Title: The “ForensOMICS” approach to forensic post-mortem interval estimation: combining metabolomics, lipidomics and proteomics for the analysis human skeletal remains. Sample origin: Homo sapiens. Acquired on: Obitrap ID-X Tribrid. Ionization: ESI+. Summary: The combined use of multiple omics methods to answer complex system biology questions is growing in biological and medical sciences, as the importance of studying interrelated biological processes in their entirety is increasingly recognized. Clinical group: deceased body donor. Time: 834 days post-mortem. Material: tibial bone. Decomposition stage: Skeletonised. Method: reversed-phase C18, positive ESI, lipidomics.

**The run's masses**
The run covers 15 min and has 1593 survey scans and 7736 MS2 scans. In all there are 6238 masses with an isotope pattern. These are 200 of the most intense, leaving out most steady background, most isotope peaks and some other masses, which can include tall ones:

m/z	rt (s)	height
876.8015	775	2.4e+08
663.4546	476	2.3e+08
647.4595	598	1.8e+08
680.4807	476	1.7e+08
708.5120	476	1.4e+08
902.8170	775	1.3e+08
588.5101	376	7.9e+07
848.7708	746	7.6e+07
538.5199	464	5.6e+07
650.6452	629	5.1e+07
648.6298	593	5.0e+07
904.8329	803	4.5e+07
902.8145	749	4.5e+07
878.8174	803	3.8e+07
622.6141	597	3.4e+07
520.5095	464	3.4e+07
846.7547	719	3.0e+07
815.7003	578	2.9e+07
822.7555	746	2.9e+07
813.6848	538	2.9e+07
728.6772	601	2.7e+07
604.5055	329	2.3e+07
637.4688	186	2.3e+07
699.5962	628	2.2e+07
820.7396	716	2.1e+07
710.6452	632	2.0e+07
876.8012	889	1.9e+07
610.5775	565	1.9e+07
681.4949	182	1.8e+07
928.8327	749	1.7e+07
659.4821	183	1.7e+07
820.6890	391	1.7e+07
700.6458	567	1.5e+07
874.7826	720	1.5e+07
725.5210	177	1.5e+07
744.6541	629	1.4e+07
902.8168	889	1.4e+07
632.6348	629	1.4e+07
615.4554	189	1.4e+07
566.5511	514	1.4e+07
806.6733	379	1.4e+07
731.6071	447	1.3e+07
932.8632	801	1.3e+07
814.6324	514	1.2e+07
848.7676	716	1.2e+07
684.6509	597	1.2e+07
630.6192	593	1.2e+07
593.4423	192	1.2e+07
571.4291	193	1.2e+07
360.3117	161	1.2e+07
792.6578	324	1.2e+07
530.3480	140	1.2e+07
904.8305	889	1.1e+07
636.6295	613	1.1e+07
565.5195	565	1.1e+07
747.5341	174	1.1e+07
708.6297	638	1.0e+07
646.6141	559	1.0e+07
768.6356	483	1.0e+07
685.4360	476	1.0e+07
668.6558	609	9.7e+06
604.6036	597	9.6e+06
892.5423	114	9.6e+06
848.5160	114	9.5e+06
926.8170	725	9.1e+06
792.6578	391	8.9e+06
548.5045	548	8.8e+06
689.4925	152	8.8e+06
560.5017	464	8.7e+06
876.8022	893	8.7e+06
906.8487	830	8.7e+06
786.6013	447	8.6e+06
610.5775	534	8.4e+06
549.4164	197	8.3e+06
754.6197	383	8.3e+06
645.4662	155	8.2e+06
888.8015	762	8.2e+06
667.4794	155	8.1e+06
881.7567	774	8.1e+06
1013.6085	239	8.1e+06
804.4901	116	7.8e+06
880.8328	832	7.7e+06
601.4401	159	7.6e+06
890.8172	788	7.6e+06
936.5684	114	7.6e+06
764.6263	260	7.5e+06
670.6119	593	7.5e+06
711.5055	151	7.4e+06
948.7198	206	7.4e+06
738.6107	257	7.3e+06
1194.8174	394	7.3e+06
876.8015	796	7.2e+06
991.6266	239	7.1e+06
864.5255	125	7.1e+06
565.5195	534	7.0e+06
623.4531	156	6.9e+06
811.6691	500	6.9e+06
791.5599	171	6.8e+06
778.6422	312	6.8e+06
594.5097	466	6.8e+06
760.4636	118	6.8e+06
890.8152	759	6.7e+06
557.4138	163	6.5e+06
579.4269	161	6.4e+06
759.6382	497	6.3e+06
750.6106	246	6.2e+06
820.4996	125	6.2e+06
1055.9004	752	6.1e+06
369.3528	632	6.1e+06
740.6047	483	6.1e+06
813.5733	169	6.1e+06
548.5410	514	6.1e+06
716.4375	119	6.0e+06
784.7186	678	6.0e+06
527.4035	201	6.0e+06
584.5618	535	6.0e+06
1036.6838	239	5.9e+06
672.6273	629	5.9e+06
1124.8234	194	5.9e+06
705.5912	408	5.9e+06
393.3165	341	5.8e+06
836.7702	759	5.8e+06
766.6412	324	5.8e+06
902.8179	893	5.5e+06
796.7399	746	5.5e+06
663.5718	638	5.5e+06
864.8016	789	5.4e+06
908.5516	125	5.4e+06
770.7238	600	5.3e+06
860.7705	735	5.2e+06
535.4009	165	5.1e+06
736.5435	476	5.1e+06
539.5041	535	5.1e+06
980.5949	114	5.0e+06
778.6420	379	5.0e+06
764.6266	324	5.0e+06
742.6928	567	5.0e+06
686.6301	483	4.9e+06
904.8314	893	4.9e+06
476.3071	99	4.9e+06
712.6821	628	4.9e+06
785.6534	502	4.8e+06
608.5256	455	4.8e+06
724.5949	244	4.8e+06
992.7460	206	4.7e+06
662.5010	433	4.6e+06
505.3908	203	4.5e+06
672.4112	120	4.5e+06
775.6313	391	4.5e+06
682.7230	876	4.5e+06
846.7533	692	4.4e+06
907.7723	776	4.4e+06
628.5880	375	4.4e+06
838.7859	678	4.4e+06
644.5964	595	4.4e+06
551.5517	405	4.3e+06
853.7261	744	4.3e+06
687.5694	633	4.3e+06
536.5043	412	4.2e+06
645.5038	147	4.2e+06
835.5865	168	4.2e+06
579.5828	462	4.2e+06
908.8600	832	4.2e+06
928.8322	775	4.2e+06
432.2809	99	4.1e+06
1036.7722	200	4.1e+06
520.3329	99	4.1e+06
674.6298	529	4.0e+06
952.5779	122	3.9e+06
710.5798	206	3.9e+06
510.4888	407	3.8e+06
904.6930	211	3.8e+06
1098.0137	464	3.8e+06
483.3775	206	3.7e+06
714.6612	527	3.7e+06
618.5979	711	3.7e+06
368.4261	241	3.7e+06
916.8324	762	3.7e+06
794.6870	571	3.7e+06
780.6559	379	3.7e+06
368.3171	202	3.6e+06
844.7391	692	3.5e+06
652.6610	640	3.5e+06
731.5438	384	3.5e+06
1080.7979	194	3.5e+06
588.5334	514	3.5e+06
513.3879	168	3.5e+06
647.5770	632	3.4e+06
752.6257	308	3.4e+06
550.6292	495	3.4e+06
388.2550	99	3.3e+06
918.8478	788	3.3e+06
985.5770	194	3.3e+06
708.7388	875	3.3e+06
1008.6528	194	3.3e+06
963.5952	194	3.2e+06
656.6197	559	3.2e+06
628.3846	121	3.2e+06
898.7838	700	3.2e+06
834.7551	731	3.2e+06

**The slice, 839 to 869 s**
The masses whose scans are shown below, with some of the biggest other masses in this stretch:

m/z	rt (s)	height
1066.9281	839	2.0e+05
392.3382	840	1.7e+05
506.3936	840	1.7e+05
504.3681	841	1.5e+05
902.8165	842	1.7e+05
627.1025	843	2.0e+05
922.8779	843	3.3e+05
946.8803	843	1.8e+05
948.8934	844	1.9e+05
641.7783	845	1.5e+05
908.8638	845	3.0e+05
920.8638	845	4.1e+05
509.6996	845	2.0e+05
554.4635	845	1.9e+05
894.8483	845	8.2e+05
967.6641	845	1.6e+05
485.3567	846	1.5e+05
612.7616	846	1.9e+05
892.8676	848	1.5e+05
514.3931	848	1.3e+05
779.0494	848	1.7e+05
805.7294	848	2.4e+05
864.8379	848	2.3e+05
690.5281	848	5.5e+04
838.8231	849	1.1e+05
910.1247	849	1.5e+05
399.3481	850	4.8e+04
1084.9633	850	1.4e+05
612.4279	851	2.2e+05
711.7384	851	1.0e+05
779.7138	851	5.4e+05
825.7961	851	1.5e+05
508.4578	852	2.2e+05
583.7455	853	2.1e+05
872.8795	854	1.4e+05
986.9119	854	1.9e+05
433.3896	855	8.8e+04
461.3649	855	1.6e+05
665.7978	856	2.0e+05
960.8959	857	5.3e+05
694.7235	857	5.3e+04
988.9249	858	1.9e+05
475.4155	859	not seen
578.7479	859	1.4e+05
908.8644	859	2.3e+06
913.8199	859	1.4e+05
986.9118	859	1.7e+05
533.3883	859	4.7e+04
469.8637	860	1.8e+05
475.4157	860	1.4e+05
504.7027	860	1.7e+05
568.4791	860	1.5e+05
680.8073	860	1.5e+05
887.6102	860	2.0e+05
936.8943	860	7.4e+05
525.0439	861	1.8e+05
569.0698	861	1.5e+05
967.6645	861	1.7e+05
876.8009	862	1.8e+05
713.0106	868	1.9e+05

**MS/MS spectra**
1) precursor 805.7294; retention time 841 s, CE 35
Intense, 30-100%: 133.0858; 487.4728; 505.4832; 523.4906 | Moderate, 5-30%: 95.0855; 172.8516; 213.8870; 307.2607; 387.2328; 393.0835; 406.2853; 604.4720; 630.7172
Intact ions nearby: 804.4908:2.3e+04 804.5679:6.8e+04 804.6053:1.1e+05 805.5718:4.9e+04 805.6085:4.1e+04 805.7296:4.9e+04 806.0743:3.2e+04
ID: Best ion formula, uncertain: C51H97O6+. This ion alone may not settle the call. The spectrum may be mixed.

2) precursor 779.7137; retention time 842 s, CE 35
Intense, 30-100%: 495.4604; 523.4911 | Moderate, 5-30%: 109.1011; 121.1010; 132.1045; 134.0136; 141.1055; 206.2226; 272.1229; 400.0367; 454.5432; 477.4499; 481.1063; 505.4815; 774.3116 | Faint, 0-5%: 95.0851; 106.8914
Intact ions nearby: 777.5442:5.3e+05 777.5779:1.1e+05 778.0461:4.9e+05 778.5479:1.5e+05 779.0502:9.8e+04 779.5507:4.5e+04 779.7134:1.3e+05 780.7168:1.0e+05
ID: Fragments with one fitting formula: 121.1010 C9H13+, 109.1011 C8H13+. Formula: undetermined. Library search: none.

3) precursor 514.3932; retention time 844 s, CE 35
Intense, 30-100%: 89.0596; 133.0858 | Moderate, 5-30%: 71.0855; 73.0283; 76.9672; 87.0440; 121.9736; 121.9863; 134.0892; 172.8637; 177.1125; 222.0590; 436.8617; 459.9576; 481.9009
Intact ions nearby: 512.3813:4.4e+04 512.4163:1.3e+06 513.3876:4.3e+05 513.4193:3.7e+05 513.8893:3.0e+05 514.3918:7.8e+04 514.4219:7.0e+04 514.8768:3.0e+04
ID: Tentatively CCCCCCCCCOCCOCCOCCOCCOCCOCCOCCOCCO or a related isomer (C25H52O9, [M+NH4]+). This scan alone may not settle the call. Estimated probability 0.51. The spectrum may be mixed.
Ranked candidates for C25H52O9 [M+NH4]+: CCCCCCCCCOCCOCCOCCOCCOCCOCCOCCOCCO 38%; none of these 62%
Peak formulas, by exact mass: 71.0855 = C5H11+; 73.0283 = C3H5O2+; 87.0440 = C4H7O2+; 89.0596 = C4H9O2+; 177.1125 = C8H17O4+

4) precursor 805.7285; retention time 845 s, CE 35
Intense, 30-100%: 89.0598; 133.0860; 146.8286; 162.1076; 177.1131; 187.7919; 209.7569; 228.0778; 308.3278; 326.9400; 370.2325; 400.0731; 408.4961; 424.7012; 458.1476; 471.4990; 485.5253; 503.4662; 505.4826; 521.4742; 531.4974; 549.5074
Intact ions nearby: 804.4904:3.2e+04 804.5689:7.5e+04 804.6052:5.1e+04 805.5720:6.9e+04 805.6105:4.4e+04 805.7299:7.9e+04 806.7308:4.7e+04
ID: Best ion formula, uncertain: C51H97O6+. This ion alone may not settle the call. The spectrum may be mixed.

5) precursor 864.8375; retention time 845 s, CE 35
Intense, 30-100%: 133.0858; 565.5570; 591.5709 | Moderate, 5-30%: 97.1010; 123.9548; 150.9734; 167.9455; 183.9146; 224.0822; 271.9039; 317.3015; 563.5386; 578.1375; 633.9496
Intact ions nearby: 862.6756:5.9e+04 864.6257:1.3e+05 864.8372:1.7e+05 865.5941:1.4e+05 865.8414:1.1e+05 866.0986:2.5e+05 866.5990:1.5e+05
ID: Best ion formula, uncertain: C55H110NO5+.
Peak formulas, by exact mass: 97.1010 = C7H13+; 563.5386 = C37H71O3+; 565.5570 = C37H73O3+; 591.5709 = C39H75O3+

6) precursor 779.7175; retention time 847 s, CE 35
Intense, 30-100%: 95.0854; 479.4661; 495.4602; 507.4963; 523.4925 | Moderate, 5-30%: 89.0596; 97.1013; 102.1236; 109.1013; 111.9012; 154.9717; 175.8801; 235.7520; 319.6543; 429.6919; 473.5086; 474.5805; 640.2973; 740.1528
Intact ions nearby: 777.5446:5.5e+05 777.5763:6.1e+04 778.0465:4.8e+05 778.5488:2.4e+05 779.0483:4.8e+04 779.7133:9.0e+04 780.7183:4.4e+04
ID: Fragments with one fitting formula: 109.1013 C8H13+, 97.1013 C7H13+, 95.0854 C7H11+, 89.0596 C4H9O2+. Formula: undetermined. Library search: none.

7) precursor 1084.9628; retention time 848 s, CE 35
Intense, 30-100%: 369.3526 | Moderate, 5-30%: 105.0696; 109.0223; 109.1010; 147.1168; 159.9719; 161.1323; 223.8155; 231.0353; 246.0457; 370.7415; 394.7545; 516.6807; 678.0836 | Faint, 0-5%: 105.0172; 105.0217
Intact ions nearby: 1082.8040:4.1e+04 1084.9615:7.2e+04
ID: Fragments with one fitting formula: 161.1323 C12H17+, 147.1168 C11H15+, 109.1010 C8H13+, 105.0696 C8H9+. Formula: undetermined. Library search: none.

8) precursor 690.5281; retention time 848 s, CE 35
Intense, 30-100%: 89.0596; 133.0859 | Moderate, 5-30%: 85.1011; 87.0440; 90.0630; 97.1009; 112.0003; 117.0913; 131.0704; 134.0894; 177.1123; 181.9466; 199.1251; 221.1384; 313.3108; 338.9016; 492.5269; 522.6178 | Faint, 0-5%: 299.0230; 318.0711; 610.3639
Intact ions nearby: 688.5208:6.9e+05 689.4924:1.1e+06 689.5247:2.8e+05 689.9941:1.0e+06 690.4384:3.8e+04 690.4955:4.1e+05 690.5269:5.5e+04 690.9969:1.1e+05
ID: Fragments with one fitting formula: 131.0704 C6H11O3+, 117.0913 C6H13O2+, 97.1009 C7H13+, 89.0596 C4H9O2+, 87.0440 C4H7O2+, 85.1011 C6H13+. Formula: undetermined. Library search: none. The spectrum may be mixed.

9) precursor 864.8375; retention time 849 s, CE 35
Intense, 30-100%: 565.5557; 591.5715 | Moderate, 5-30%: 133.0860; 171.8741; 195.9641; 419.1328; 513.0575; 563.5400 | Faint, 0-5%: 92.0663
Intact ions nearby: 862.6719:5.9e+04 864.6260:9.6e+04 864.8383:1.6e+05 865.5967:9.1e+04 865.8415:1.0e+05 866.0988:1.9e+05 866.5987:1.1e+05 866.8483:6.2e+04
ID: Best ion formula, uncertain: C55H110NO5+.
Peak formulas, by exact mass: 563.5400 = C37H71O3+; 565.5557 = C37H73O3+; 591.5715 = C39H75O3+

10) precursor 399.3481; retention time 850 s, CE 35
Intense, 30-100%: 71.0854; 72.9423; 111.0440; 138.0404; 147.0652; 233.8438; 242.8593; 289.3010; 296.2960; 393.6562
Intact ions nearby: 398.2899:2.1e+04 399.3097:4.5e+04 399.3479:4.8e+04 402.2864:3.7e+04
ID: Best ion formula, uncertain: C24H47O4+. This scan alone may not settle the call.

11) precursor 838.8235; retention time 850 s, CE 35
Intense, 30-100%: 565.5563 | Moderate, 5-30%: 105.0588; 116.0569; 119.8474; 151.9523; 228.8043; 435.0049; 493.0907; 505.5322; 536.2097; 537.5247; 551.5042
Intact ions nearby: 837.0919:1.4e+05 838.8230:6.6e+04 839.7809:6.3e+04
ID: Best ion formula, uncertain: C53H108NO5+.
Peak formulas, by exact mass: 505.5322 = C35H69O+; 537.5247 = C35H69O3+; 565.5563 = C37H73O3+

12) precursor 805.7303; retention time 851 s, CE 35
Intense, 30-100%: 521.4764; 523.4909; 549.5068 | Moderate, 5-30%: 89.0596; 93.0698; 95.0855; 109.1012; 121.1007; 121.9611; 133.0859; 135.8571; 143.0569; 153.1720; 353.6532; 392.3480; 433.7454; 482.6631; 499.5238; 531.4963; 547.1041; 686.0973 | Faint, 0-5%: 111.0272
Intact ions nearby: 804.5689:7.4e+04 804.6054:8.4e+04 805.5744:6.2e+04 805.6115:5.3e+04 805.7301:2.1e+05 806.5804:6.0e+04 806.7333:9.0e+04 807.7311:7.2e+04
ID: Fragments with one fitting formula: 121.1007 C9H13+, 109.1012 C8H13+, 95.0855 C7H11+, 93.0698 C7H9+, 89.0596 C4H9O2+. Formula: undetermined. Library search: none.

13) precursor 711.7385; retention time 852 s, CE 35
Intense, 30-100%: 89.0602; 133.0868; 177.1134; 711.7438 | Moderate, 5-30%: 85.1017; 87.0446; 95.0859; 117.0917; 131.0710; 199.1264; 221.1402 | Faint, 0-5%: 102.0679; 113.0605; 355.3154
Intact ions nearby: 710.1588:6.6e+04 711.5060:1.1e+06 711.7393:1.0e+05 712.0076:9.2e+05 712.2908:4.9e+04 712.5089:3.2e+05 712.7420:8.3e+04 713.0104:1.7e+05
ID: Fragments with one fitting formula: 95.0859 C7H11+, 89.0602 C4H9O2+, 85.1017 C6H13+. Formula: undetermined. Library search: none. The spectrum may be mixed.

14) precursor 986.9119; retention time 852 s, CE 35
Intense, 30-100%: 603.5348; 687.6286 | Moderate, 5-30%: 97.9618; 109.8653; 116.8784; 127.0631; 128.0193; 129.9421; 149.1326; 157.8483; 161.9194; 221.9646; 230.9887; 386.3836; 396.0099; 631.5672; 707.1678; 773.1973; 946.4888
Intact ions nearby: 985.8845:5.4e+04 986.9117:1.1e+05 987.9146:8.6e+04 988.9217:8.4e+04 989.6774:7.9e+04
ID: triacylglycerol; TG 60:3; C63H116O6; [M+NH4]+.
Peak formulas, by exact mass: 128.0193 = CH6NO6+; 149.1326 = C11H17+; 603.5348 = C39H71O4+; 631.5672 = C41H75O4+; 687.6286 = C45H83O4+

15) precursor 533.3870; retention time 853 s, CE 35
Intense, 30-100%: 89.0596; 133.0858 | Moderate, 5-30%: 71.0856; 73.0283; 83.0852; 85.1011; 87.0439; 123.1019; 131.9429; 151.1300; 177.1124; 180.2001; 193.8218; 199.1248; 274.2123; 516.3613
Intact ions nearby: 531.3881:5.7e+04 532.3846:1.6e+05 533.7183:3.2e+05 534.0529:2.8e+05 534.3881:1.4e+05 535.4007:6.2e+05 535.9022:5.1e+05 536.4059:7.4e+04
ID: Fragments with one fitting formula: 89.0596 C4H9O2+, 87.0439 C4H7O2+, 85.1011 C6H13+, 83.0852 C6H11+, 73.0283 C3H5O2+, 71.0856 C5H11+. Formula: undetermined. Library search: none.

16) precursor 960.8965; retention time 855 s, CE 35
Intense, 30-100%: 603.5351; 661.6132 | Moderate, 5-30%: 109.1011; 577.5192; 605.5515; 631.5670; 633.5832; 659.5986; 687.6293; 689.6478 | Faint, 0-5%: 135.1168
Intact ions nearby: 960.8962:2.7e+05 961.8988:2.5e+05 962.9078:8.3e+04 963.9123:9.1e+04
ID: triacylglycerol; TG 58:2; C61H114O6; [M+NH4]+.
Peak formulas, by exact mass: 109.1011 = C8H13+; 135.1168 = C10H15+; 577.5192 = C37H69O4+; 603.5351 = C39H71O4+; 605.5515 = C39H73O4+; 631.5670 = C41H75O4+; 633.5832 = C41H77O4+; 659.5986 = C43H79O4+; 661.6132 = C43H81O4+; 687.6293 = C45H83O4+

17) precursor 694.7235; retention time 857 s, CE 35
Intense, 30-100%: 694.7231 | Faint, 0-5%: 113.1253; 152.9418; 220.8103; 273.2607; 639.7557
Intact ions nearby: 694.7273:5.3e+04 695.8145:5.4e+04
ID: Reads as inorganic or metal-containing ion. Estimated probability 0.65.

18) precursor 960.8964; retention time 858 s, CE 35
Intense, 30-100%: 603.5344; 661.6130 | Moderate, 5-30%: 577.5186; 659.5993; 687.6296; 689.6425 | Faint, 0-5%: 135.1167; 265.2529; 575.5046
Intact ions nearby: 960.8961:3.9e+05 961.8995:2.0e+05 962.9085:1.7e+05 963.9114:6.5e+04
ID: [M+NH4]+ of TG 58:2, C61H114O6 (rule-based lipid annotation).
Peak formulas, by exact mass: 135.1167 = C10H15+; 265.2529 = C18H33O+; 575.5046 = C37H67O4+; 577.5186 = C37H69O4+; 603.5344 = C39H71O4+; 659.5993 = C43H79O4+; 661.6130 = C43H81O4+; 687.6296 = C45H83O4+; 689.6425 = C45H85O4+

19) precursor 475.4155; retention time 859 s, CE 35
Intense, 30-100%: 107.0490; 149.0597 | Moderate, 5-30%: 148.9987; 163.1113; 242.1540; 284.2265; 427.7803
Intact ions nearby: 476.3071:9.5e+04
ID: Likely formula C31H54O3 ([M+H]+, ion C31H55O3+). Estimated probability 0.93. Class: Fatty Acyls.
Ranked candidates for C31H54O3 [M+H]+: octadecyl 3-(3-tert-butyl-4-hydroxyphenyl)propanoate, CCCCCCCCCCCCCCCCCCOC(=O)CCc1ccc(O)c(C(C)(C)C)c1 48%; none of these 52%
Peak formulas, by exact mass: 107.0490 = C7H7O+; 149.0597 = C9H9O2+; 163.1113 = C11H15O+

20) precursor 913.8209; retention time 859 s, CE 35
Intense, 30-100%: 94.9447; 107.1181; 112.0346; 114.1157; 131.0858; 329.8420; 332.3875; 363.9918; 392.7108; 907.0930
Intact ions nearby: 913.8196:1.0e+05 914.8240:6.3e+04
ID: Best ion formula, uncertain: C59H109O6+. This scan alone may not settle the call. Much of the strong signal is not assigned to this ion.

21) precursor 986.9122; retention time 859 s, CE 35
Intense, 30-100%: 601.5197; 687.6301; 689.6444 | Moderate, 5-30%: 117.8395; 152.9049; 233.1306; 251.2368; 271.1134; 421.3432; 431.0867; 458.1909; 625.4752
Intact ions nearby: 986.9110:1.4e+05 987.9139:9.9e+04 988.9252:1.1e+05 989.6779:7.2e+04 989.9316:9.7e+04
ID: [M+NH4]+ of TG 60:3, C63H116O6 (rule-based lipid annotation).
Peak formulas, by exact mass: 251.2368 = C17H31O+; 601.5197 = C39H69O4+; 687.6301 = C45H83O4+; 689.6444 = C45H85O4+

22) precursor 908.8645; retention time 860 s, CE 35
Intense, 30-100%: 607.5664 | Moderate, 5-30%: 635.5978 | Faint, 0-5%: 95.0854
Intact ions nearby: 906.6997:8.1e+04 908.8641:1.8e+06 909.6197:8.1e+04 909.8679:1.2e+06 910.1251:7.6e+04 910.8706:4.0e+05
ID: triacylglycerol; TG 54:0; C57H110O6; [M+NH4]+.
Peak formulas, by exact mass: 95.0854 = C7H11+; 607.5664 = C39H75O4+; 635.5978 = C41H79O4+

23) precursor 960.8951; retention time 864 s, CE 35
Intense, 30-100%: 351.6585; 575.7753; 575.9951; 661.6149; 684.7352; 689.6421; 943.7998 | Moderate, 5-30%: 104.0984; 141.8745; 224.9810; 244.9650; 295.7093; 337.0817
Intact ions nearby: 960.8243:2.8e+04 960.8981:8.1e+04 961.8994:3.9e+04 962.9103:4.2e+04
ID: Best ion formula, uncertain: C61H118NO6+.

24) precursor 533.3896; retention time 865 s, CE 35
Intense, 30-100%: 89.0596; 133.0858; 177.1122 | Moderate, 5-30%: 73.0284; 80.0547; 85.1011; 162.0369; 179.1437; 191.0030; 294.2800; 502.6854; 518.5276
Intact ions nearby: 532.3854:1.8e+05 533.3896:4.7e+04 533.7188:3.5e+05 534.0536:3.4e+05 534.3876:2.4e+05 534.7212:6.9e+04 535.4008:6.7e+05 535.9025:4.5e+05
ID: Fragments with one fitting formula: 89.0596 C4H9O2+, 85.1011 C6H13+, 73.0284 C3H5O2+. Formula: undetermined. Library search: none. The spectrum may be mixed.

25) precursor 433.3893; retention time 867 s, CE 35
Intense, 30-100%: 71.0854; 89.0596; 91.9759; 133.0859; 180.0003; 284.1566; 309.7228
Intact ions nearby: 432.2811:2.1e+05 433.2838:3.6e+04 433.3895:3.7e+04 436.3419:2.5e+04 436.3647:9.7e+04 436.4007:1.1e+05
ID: Best ion formula, uncertain: C25H53O5+. Estimated probability 0.61.
Ranked candidates for C25H52O5 [M+H]+: 2-[2-[2-(2-heptadecoxyethoxy)ethoxy]ethoxy]ethanol, CCCCCCCCCCCCCCCCCOCCOCCOCCOCCO 17%; 1-[2-[2-[2-(2-pentoxyethoxy)ethoxy]ethoxy]ethoxy]dodecane, CCCCCCCCCCCCOCCOCCOCCOCCOCCCCC 5%; none of these 78%
Peak formulas, by exact mass: 71.0854 = C5H11+

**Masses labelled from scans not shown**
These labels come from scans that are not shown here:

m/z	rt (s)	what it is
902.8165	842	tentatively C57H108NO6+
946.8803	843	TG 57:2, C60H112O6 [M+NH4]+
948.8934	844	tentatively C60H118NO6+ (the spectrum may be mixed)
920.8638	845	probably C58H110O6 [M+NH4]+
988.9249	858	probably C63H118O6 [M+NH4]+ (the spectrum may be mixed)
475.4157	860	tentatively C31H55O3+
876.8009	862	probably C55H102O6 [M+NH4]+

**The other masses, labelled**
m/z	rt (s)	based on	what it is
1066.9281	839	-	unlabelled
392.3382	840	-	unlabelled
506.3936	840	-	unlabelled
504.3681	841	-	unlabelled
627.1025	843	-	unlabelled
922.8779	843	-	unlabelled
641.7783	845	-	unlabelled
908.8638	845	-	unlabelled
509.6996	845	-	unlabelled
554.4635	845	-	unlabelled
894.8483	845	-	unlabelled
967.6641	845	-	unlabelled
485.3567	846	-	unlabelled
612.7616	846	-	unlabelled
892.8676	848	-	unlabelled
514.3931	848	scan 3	tentatively CCCCCCCCCOCCOCCOCCOCCOCCOCCOCCOCCO or an isomer, C25H52O9 [M+NH4]+ (the spectrum may be mixed), usually a lab contaminant
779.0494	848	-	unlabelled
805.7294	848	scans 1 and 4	tentatively C51H97O6+ (the spectrum may be mixed)
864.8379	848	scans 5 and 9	tentatively C55H110NO5+
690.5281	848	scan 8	unlabelled
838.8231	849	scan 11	tentatively C53H108NO5+
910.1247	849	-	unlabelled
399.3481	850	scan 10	tentatively C24H47O4+
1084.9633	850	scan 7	unlabelled
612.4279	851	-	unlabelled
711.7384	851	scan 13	unlabelled
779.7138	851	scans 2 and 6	unlabelled
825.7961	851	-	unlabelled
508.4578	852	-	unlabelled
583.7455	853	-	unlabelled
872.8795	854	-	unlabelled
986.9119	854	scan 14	TG 60:3, C63H116O6 [M+NH4]+
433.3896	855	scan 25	tentatively C25H53O5+
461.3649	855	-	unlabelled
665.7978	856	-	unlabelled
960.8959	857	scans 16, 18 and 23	TG 58:2, C61H114O6 [M+NH4]+
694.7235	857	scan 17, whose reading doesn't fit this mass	unlabelled
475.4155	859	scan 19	probably C31H54O3 [M+H]+ (not in the survey scan, so doubtful)
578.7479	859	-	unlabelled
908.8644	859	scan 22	TG 54:0, C57H110O6 [M+NH4]+
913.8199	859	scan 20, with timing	tentatively C59H109O6+ (the spectrum may be mixed), though it may just be [M+Na]+ of the molecule that gives 908.8644 (TG 54:0)
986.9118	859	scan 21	TG 60:3, C63H116O6 [M+NH4]+
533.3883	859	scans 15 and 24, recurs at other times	unlabelled (perhaps background, or a peak's tail)
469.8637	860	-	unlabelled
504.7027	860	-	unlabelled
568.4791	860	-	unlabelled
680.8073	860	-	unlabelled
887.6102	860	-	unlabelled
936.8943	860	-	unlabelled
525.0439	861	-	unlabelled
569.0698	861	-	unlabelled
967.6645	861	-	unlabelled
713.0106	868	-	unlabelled